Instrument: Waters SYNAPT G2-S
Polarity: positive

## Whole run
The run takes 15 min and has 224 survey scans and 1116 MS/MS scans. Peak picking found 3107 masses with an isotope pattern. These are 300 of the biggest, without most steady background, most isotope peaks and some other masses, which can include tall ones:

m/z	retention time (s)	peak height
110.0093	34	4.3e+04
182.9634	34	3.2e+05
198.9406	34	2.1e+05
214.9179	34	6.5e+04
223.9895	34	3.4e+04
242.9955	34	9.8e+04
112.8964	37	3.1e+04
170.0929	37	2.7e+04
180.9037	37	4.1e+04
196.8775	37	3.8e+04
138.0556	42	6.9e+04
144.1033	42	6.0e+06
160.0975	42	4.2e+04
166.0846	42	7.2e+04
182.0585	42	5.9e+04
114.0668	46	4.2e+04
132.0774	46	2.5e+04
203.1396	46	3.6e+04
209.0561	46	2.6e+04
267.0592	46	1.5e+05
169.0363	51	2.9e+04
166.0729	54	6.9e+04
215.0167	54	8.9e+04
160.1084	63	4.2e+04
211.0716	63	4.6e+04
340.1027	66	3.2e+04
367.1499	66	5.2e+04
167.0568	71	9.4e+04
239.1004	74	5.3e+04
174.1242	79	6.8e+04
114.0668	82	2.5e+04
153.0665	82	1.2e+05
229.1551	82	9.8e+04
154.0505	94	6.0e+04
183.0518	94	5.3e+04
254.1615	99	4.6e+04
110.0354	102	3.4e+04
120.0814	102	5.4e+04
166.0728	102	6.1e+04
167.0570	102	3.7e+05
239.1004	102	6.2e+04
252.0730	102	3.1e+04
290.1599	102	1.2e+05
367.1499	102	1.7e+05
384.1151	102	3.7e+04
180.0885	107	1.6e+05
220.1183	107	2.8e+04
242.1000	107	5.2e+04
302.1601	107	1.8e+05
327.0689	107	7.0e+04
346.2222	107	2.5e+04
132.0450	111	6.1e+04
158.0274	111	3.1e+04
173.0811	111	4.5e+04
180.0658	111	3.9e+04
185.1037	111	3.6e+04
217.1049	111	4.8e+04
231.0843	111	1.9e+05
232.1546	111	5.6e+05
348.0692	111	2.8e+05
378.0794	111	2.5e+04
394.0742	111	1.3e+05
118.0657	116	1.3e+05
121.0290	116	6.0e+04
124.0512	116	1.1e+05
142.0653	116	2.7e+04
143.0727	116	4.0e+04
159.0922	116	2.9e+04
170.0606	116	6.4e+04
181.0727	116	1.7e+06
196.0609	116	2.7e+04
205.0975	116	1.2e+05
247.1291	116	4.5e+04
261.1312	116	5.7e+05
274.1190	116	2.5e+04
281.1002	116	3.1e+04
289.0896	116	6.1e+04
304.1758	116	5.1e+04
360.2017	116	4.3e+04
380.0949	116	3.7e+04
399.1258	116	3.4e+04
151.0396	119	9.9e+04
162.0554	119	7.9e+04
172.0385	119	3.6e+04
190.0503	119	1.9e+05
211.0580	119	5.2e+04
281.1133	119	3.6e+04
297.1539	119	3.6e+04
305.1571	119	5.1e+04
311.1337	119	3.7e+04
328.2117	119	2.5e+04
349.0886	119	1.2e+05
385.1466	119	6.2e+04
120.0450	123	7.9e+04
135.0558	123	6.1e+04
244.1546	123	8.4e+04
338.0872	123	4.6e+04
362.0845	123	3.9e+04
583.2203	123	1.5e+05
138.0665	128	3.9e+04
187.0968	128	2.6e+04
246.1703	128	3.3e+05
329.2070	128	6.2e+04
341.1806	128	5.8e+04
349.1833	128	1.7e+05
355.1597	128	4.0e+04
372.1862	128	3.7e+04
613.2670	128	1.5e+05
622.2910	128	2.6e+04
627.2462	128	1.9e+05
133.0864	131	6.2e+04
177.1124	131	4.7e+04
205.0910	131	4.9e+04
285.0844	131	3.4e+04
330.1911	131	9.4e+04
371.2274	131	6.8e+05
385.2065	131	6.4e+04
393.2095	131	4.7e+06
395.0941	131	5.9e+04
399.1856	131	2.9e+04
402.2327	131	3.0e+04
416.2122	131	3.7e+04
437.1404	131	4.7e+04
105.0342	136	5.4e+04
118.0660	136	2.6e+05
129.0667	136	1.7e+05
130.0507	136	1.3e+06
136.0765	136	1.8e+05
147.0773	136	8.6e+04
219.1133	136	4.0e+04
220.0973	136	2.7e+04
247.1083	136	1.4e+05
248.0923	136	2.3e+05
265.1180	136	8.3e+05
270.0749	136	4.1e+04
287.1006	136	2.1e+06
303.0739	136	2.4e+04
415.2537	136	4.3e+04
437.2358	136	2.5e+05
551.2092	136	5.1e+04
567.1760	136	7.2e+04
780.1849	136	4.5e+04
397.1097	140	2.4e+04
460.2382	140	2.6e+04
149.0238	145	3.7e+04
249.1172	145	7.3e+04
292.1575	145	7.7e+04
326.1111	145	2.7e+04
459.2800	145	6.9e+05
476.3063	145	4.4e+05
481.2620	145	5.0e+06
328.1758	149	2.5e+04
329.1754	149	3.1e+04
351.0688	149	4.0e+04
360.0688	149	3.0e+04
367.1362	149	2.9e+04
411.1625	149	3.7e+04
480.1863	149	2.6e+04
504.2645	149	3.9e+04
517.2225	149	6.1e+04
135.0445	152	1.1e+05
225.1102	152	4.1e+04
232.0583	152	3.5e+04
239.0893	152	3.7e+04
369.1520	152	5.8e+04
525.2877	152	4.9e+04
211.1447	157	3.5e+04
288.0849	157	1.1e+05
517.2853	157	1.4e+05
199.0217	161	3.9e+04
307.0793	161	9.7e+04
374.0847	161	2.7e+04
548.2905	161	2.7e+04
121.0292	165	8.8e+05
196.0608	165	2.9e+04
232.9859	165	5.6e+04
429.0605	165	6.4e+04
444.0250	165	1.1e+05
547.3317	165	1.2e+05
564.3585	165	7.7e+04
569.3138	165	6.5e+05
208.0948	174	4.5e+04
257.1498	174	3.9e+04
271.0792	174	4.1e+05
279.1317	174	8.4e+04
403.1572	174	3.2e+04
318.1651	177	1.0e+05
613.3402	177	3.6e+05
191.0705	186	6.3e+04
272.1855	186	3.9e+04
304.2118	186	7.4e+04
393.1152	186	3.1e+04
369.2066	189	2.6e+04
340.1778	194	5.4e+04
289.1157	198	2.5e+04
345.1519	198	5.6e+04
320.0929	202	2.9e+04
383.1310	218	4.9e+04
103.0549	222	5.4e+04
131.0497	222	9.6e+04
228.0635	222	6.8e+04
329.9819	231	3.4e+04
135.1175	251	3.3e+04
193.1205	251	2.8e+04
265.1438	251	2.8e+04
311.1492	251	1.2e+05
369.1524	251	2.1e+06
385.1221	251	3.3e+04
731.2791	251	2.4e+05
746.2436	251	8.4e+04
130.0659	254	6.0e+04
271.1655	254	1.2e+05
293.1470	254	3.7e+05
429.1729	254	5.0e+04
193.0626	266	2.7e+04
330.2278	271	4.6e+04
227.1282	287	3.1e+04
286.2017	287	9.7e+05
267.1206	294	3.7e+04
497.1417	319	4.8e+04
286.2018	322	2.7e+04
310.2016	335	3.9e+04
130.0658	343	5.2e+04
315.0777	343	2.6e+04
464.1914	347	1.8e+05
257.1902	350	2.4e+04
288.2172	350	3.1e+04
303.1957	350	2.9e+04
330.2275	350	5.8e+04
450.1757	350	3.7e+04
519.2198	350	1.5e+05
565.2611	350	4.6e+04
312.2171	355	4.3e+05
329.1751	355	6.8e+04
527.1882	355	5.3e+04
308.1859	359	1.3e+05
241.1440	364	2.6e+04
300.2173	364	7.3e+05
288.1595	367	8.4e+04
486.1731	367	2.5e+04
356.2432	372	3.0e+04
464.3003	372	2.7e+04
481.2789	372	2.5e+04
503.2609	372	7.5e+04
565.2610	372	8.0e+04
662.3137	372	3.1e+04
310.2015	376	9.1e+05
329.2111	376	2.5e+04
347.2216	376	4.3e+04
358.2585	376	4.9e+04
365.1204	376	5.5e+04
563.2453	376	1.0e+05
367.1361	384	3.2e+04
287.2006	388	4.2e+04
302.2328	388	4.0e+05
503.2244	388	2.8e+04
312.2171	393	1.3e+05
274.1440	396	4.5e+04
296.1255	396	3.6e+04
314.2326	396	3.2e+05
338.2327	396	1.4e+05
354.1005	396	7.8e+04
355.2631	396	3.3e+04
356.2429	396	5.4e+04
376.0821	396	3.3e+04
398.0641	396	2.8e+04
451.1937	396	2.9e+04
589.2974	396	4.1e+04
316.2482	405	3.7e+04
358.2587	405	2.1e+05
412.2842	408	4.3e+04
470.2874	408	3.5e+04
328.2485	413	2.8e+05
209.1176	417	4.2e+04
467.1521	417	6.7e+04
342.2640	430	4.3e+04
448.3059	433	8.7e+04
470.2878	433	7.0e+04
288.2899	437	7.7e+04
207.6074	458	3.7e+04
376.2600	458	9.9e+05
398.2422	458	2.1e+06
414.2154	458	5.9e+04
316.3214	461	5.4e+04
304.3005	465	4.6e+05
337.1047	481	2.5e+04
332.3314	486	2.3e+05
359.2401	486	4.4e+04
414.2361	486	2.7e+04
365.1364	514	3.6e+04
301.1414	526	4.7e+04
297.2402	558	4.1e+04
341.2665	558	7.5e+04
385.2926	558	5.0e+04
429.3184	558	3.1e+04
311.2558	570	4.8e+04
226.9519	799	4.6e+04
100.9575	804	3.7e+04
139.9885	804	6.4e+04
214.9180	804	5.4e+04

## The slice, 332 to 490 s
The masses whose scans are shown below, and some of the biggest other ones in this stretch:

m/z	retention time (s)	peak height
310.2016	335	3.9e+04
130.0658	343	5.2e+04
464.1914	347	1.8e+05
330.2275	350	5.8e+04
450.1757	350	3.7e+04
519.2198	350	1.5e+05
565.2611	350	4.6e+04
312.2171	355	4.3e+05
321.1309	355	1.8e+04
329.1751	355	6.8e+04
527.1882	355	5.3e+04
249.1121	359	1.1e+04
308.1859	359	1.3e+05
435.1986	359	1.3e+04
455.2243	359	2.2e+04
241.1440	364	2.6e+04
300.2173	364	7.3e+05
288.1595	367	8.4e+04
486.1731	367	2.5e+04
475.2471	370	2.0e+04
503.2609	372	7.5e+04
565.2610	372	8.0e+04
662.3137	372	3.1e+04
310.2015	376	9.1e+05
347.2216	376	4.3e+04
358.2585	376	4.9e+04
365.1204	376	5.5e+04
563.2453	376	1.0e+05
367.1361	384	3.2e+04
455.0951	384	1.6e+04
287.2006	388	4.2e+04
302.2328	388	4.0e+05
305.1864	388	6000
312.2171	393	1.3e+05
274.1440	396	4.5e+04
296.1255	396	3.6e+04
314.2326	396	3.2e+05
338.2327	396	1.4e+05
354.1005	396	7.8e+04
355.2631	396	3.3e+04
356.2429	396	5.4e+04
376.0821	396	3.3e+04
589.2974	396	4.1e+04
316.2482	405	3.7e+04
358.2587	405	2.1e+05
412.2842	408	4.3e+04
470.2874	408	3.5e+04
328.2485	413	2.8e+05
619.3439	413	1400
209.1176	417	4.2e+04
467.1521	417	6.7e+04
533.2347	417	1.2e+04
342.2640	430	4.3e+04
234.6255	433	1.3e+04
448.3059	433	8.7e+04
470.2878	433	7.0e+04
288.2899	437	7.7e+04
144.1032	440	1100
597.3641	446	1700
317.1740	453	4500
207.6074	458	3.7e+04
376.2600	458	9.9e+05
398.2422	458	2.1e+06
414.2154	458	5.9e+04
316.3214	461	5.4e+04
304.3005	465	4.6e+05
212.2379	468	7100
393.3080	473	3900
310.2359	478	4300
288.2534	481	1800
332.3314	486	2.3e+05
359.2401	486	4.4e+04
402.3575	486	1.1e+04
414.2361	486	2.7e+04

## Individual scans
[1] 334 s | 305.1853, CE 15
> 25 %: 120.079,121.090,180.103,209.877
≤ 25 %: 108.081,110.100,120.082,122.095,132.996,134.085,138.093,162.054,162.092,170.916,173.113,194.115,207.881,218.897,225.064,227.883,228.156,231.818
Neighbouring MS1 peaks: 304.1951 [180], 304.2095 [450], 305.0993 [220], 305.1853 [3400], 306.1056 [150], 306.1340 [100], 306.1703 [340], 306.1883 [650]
Low-mass fragments fit 108.081 C7H10N+. Formula: undetermined. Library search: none.

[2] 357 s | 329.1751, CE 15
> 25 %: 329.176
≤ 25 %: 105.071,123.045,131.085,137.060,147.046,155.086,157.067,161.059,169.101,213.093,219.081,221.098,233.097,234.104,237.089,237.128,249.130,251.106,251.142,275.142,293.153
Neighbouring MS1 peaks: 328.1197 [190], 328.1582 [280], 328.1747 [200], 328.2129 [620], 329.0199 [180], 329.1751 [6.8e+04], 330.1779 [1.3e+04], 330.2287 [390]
Best ion formula, uncertain: C20H25O4+. Estimated probability 0.84.
Peak assignments: 105.071 C8H9+; 123.045 C7H7O2+; 131.085 C10H11+; 137.060 C8H9O2+; 155.086 C12H11+; 161.059 C10H9O2+; 169.101 C13H13+; 213.093 C14H13O2+; 233.097 C17H13O+; 237.128 C17H17O+ (C3H8O3 lost); 251.106 C17H15O2+; 251.142 C18H19O+ (C2H6O3 lost); 275.142 C20H19O+ (3 H2O lost); 293.153 C20H21O2+ (2 H2O lost); 329.176 C20H25O4+ precursor

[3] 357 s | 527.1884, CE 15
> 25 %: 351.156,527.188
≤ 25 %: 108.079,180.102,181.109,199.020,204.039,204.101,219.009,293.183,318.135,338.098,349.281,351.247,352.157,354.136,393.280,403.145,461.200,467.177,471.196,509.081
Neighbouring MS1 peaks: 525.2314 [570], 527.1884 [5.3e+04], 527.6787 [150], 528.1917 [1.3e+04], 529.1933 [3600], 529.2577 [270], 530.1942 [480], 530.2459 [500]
Best ion formula, uncertain: C26H32NaO10+. This scan alone may not settle the call. Estimated probability 0.76.
Peak assignments: 181.109 C7H17O5+; 199.020 C6H8NaO6+; 351.156 C20H24NaO4+; 471.196 C24H32NaO8+ (C2O2 lost); 527.188 C26H32NaO10+ precursor

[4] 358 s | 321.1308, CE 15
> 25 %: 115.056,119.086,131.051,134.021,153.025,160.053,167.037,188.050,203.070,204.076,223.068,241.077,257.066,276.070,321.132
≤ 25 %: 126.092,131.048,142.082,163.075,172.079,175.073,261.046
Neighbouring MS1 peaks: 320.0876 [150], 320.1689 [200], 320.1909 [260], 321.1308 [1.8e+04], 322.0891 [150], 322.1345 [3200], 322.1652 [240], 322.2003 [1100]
Mass differences fit C6H10O4 to 175.073. Low-mass fragments fit 119.086 C9H11+. Formula: undetermined. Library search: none.

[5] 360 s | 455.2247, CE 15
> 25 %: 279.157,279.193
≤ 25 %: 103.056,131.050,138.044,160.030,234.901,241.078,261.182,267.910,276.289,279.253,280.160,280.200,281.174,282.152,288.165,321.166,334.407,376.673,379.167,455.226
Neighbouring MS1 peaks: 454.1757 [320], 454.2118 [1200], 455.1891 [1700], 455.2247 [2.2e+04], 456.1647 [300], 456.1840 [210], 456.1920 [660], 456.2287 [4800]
C21H36NaO9+; most likely C21H36O9 as [M+Na]+. No structure assigned. This scan alone may not settle the call. Estimated probability 0.72.
Peak assignments: 131.050 C9H7O+; 261.182 C15H26NaO2+; 279.157 C14H24NaO4+; 279.193 C15H28NaO3+; 321.166 C16H26NaO5+; 455.226 C21H36NaO9+ precursor

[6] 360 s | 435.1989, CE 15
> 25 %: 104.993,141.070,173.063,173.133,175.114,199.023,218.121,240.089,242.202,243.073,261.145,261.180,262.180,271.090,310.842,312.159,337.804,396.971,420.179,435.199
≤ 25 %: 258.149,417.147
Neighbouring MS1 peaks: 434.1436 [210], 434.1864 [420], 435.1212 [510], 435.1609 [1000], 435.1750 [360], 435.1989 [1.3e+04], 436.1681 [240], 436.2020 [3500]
Low-mass fragments fit 173.133 C13H17+, 141.070 C11H9+. Formula: undetermined. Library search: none.

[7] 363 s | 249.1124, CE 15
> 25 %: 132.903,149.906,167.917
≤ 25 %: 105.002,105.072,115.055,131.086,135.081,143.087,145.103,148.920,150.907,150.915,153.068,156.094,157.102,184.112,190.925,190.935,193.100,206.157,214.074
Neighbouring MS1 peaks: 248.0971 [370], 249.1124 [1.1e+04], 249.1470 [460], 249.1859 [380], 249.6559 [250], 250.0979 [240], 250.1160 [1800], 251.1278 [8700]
Best ion formula, uncertain: C14H17O4+. This scan alone may not settle the call. Much of the strong signal is not assigned to this ion.

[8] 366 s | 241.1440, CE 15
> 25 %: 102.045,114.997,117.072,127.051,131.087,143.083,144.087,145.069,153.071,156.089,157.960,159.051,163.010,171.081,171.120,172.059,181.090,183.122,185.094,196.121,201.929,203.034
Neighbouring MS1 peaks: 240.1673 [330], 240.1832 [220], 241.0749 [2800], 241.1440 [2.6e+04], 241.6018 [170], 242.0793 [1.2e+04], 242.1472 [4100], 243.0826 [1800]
Mass differences fit CH3NO to 196.121. Formula: undetermined. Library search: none.

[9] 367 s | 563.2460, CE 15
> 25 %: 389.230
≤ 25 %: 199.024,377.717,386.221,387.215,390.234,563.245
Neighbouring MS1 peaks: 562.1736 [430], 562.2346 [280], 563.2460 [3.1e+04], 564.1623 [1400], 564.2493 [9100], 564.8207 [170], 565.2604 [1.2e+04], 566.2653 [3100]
Best ion formula, uncertain: C27H40NaO11+. Estimated probability 0.68.
Candidates for C27H40O11 [M+Na]+, with the chance of each: Tetrahydroaldosterone-3-glucuronide, CC12CCC(OC3OC(C(=O)O)C(O)C(O)C3O)CC1CCC1C2C2CC3(C(O)O2)C(C(=O)CO)CCC13 0.04; CC12CCC(O)CC1CCC1C2C(=O)CC2(C)C1CCC2(O)C(=O)COC1OC(C(=O)O)C(O)C(O)C1O 0.03; CC12CCC(OC3OC(C(=O)O)C(O)C(O)C3O)CC1CCC1C2C(=O)CC2(C)C1CCC2(O)C(=O)CO 0.03; none of these 0.90

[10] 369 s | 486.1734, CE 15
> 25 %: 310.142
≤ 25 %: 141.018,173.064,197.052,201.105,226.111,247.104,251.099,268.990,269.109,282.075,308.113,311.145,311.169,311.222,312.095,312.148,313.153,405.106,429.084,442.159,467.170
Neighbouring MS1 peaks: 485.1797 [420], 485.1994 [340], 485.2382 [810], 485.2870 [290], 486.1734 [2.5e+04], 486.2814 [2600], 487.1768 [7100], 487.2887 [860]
C23H29NNaO9+; most likely C23H29NO9 as [M+Na]+. No structure assigned. This ion alone may not settle the call. Estimated probability 0.75.
Peak assignments: 310.142 C17H21NNaO3+

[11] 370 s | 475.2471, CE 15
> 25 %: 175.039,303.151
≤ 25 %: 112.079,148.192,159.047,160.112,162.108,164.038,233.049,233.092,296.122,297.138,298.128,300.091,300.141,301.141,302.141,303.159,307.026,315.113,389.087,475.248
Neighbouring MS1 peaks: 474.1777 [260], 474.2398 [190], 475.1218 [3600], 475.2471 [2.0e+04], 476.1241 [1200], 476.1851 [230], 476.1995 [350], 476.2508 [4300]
C22H39N2O7S+; most likely C22H38N2O7S as [M+H]+. No structure assigned. This scan alone may not settle the call. Estimated probability 0.75.
Candidates for C22H38N2O7S [M+H]+, with the chance of each: CCCCCC=CC(CC(=O)OC(CC(=O)[O-])C[N+](C)(C)C)SCC(NC(C)=O)C(=O)O (in silico) 0.12; none of these 0.88
Peak assignments: 159.047 C7H11O2S+; 160.112 C11H14N+; 164.038 C5H10NO3S+; 175.039 C10H7O3+; 233.049 C9H13O5S+; 233.092 C12H13N2O3+; 297.138 C12H25O6S+; 298.128 C14H20NO6+; 300.091 C13H18NO5S+; 302.141 C14H24NO4S+; 475.248 C22H39N2O7S+ precursor

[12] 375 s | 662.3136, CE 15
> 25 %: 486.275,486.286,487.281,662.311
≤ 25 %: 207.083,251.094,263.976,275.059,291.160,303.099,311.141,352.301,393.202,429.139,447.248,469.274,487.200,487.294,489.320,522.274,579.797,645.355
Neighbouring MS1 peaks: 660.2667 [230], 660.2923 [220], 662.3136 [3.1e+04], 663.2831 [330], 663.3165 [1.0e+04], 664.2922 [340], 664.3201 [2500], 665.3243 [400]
Mass differences fit C6H8O6 to 486.286. Formula: undetermined. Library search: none.

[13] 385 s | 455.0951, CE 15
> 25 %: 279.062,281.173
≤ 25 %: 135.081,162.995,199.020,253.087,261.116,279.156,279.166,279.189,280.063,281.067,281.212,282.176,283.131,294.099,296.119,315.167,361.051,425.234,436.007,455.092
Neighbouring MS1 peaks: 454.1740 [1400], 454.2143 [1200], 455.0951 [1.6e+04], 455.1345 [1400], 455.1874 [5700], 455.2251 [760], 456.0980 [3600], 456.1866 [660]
Best ion formula, uncertain: C21H20NaO10+. Much of the strong signal is not assigned to this ion.

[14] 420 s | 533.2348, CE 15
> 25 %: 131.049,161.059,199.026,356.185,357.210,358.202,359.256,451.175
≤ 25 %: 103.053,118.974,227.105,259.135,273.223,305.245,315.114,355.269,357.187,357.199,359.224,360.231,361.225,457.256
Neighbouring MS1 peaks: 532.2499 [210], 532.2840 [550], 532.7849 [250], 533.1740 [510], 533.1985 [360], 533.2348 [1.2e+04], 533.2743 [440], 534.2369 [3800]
Ranked ion formulas (unconfirmed): C23H37N2O12+, score 0.09. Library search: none.

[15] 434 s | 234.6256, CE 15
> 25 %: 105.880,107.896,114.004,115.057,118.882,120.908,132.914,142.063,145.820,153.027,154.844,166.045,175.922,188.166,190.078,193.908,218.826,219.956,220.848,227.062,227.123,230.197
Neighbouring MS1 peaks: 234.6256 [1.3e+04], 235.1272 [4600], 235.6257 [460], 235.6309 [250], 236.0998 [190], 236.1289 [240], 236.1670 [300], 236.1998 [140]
Reads as multiply charged ion. This ion alone may not settle the call. Estimated probability 0.90.

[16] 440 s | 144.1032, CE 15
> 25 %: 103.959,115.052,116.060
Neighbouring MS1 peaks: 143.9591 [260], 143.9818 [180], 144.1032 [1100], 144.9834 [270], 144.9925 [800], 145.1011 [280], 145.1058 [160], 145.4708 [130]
Best ion formula, uncertain: C7H14NO2+. Much of the strong signal is not assigned to this ion. The spectrum may be mixed.

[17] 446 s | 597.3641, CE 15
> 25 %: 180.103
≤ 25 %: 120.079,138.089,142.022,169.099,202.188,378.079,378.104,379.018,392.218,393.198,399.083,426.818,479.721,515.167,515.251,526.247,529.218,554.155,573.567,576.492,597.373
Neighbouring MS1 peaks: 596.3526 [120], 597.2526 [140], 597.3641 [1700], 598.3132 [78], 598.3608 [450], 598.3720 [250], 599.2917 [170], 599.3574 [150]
The ion is C33H49N4O6+. This scan alone may not settle the call. Much of the strong signal is not assigned to this ion.

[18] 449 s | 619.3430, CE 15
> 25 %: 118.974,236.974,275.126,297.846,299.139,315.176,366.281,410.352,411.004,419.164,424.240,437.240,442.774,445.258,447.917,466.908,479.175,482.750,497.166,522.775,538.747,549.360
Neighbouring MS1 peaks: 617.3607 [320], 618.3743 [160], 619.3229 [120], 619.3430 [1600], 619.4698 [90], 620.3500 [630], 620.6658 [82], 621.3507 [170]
Best ion formula, uncertain: C33H48N4NaO6+. This scan alone may not settle the call. Much of the strong signal is not assigned to this ion.

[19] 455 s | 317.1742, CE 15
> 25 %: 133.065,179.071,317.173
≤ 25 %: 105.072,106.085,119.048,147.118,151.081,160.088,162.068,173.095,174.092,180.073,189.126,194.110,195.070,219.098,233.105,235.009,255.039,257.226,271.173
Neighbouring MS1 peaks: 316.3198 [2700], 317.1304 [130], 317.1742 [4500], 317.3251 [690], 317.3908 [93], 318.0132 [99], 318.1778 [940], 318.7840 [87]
The ion is C19H25O4+. Estimated probability 0.95.
Peak assignments: 119.048 C8H7O+; 133.065 C9H9O+; 147.118 C11H15+; 173.095 C12H13O+; 179.071 C10H11O3+; 317.173 C19H25O4+ precursor

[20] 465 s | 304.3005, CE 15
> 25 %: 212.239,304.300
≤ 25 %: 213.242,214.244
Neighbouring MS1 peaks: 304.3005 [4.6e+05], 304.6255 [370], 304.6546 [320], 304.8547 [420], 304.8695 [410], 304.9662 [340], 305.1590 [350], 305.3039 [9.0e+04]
[M]+ of C21H38N: Benzododecinium, CCCCCCCCCCCC[N+](C)(C)Cc1ccccc1, or an isomer much like it. Estimated probability 0.95. Likely class: Benzene and substituted derivatives.
Peak assignments: 212.239 C14H30N+ (C7H8 lost); 304.300 C21H38N+ precursor

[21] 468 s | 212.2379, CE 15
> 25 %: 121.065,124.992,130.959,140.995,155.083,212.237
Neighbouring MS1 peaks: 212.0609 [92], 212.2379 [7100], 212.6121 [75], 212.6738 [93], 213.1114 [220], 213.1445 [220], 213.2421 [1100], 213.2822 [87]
Best ion formula, uncertain: C14H30N+. May be an in-source fragment. Much of the strong signal is not assigned to this ion.

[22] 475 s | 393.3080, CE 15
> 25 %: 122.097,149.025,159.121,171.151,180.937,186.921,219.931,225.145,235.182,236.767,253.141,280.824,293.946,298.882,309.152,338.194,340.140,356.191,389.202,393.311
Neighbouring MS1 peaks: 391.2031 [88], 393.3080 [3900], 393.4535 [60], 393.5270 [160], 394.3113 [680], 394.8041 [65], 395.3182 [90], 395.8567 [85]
The ion is C21H42N2NaO3+. This ion alone may not settle the call. Much of the strong signal is not assigned to this ion.

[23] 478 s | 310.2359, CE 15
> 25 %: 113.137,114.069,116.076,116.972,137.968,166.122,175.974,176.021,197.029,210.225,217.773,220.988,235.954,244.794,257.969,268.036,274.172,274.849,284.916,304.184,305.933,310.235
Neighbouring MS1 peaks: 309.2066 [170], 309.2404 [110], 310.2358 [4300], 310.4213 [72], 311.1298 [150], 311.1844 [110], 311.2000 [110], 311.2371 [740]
Best ion formula, uncertain: C16H33NNaO3+. This ion alone may not settle the call. Much of the strong signal is not assigned to this ion.

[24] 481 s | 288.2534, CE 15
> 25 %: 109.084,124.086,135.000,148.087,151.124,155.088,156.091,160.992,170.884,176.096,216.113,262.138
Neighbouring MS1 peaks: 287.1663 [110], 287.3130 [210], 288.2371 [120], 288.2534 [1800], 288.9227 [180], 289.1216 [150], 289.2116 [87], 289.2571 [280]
Best ion formula, uncertain: C16H34NO3+. This scan alone may not settle the call. Much of the strong signal is not assigned to this ion.

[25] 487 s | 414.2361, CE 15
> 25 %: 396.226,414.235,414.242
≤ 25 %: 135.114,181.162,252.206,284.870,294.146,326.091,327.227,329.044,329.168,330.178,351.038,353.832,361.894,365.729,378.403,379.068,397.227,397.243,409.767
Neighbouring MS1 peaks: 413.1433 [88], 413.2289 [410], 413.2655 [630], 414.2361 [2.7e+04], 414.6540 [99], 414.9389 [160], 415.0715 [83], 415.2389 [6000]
Mass differences fit H2O to 396.226. Ranked ion formulas (unconfirmed): C23H32N3O4+, score 0.15. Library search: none.

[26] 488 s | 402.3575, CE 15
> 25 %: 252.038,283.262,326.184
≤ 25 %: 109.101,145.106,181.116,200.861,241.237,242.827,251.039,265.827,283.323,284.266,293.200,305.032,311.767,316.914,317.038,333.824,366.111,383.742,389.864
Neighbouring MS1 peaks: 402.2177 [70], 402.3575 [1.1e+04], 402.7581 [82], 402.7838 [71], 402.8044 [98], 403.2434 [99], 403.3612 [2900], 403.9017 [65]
The ion is C23H48NO4+. This scan alone may not settle the call. Much of the strong signal is not assigned to this ion.

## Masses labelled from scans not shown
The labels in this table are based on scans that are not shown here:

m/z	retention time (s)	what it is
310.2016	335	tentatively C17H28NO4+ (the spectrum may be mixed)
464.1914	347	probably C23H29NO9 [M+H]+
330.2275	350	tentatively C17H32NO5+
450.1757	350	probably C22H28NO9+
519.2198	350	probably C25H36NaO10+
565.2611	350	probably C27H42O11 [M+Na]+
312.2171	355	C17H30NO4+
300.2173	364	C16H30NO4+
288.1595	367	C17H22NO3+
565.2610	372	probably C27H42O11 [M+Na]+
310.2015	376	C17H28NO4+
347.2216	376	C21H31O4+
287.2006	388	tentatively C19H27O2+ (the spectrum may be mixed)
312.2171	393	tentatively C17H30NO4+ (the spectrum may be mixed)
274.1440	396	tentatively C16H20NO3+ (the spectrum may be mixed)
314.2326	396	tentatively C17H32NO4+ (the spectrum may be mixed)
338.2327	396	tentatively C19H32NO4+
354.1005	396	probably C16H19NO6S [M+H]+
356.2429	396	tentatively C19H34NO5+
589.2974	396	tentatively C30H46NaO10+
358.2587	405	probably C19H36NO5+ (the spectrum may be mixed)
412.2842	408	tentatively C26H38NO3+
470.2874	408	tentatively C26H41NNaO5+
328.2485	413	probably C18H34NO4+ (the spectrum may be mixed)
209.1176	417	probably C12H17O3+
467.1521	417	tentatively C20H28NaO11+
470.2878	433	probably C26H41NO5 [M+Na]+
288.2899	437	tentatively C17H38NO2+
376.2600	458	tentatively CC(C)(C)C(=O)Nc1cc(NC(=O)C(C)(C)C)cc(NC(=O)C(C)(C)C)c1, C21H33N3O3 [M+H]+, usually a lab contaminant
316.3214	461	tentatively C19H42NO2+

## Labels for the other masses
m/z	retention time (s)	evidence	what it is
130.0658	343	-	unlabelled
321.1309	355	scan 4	unlabelled
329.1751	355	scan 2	tentatively C20H25O4+
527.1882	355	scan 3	tentatively C26H32NaO10+
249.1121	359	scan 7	tentatively C14H17O4+ (the spectrum may be mixed)
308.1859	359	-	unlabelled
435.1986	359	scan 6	unlabelled
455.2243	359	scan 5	probably C21H36O9 [M+Na]+
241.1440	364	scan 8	unlabelled
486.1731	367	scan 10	probably C23H29NO9 [M+Na]+
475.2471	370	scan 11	probably C22H38N2O7S [M+H]+
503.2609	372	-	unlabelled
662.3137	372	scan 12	unlabelled
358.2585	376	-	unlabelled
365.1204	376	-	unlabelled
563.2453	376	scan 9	tentatively C27H40NaO11+
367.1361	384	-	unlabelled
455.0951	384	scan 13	tentatively C21H20NaO10+ (the spectrum may be mixed)
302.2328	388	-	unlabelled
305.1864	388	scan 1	unlabelled
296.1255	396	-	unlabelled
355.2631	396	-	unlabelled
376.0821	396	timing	probably [M+Na]+ of the molecule that gives 354.1005 (C16H19NO6S)
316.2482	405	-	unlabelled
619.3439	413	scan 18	tentatively C33H48N4NaO6+ (the spectrum may be mixed)
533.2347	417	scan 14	unlabelled
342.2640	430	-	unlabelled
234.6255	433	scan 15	probably a multiply charged ion
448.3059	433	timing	probably [M+H]+ of the molecule that gives 470.2878 (C26H41NO5)
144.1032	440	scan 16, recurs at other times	tentatively C7H14NO2+ (the spectrum may be mixed) (perhaps background, or a peak's tail)
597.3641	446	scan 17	probably C33H49N4O6+ (the spectrum may be mixed)
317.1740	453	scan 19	C19H25O4+
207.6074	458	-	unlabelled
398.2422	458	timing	probably [M+Na]+ of the molecule that gives 376.2600 (C21H33N3O3), usually a lab contaminant
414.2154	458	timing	probably [M+K]+ of the molecule that gives 376.2600 (C21H33N3O3), usually a lab contaminant
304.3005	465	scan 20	Benzododecinium or an isomer, C21H38N [M]+, usually a lab contaminant
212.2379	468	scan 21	tentatively C14H30N+ (the spectrum may be mixed)
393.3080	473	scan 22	probably C21H42N2NaO3+ (the spectrum may be mixed)
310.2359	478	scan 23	tentatively C16H33NNaO3+ (the spectrum may be mixed)
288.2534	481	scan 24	tentatively C16H34NO3+ (the spectrum may be mixed)
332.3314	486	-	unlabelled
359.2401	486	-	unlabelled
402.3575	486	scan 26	probably C23H48NO4+ (the spectrum may be mixed)
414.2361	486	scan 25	unlabelled

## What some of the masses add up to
- At 396 s, 2 masses probably come from one molecule, C16H19NO6S: 354.1005 [M+H]+ and 376.0821 [M+Na]+.
- At 433 s, 2 masses probably come from one molecule, C26H41NO5: 470.2878 [M+Na]+ and 448.3059 [M+H]+.
- At 458 s, 3 masses probably come from one molecule, tentatively CC(C)(C)C(=O)Nc1cc(NC(=O)C(C)(C)C)cc(NC(=O)C(C)(C)C)c1 (C21H33N3O3), usually a lab contaminant: 376.2600 [M+H]+, 398.2422 [M+Na]+ and 414.2154 [M+K]+.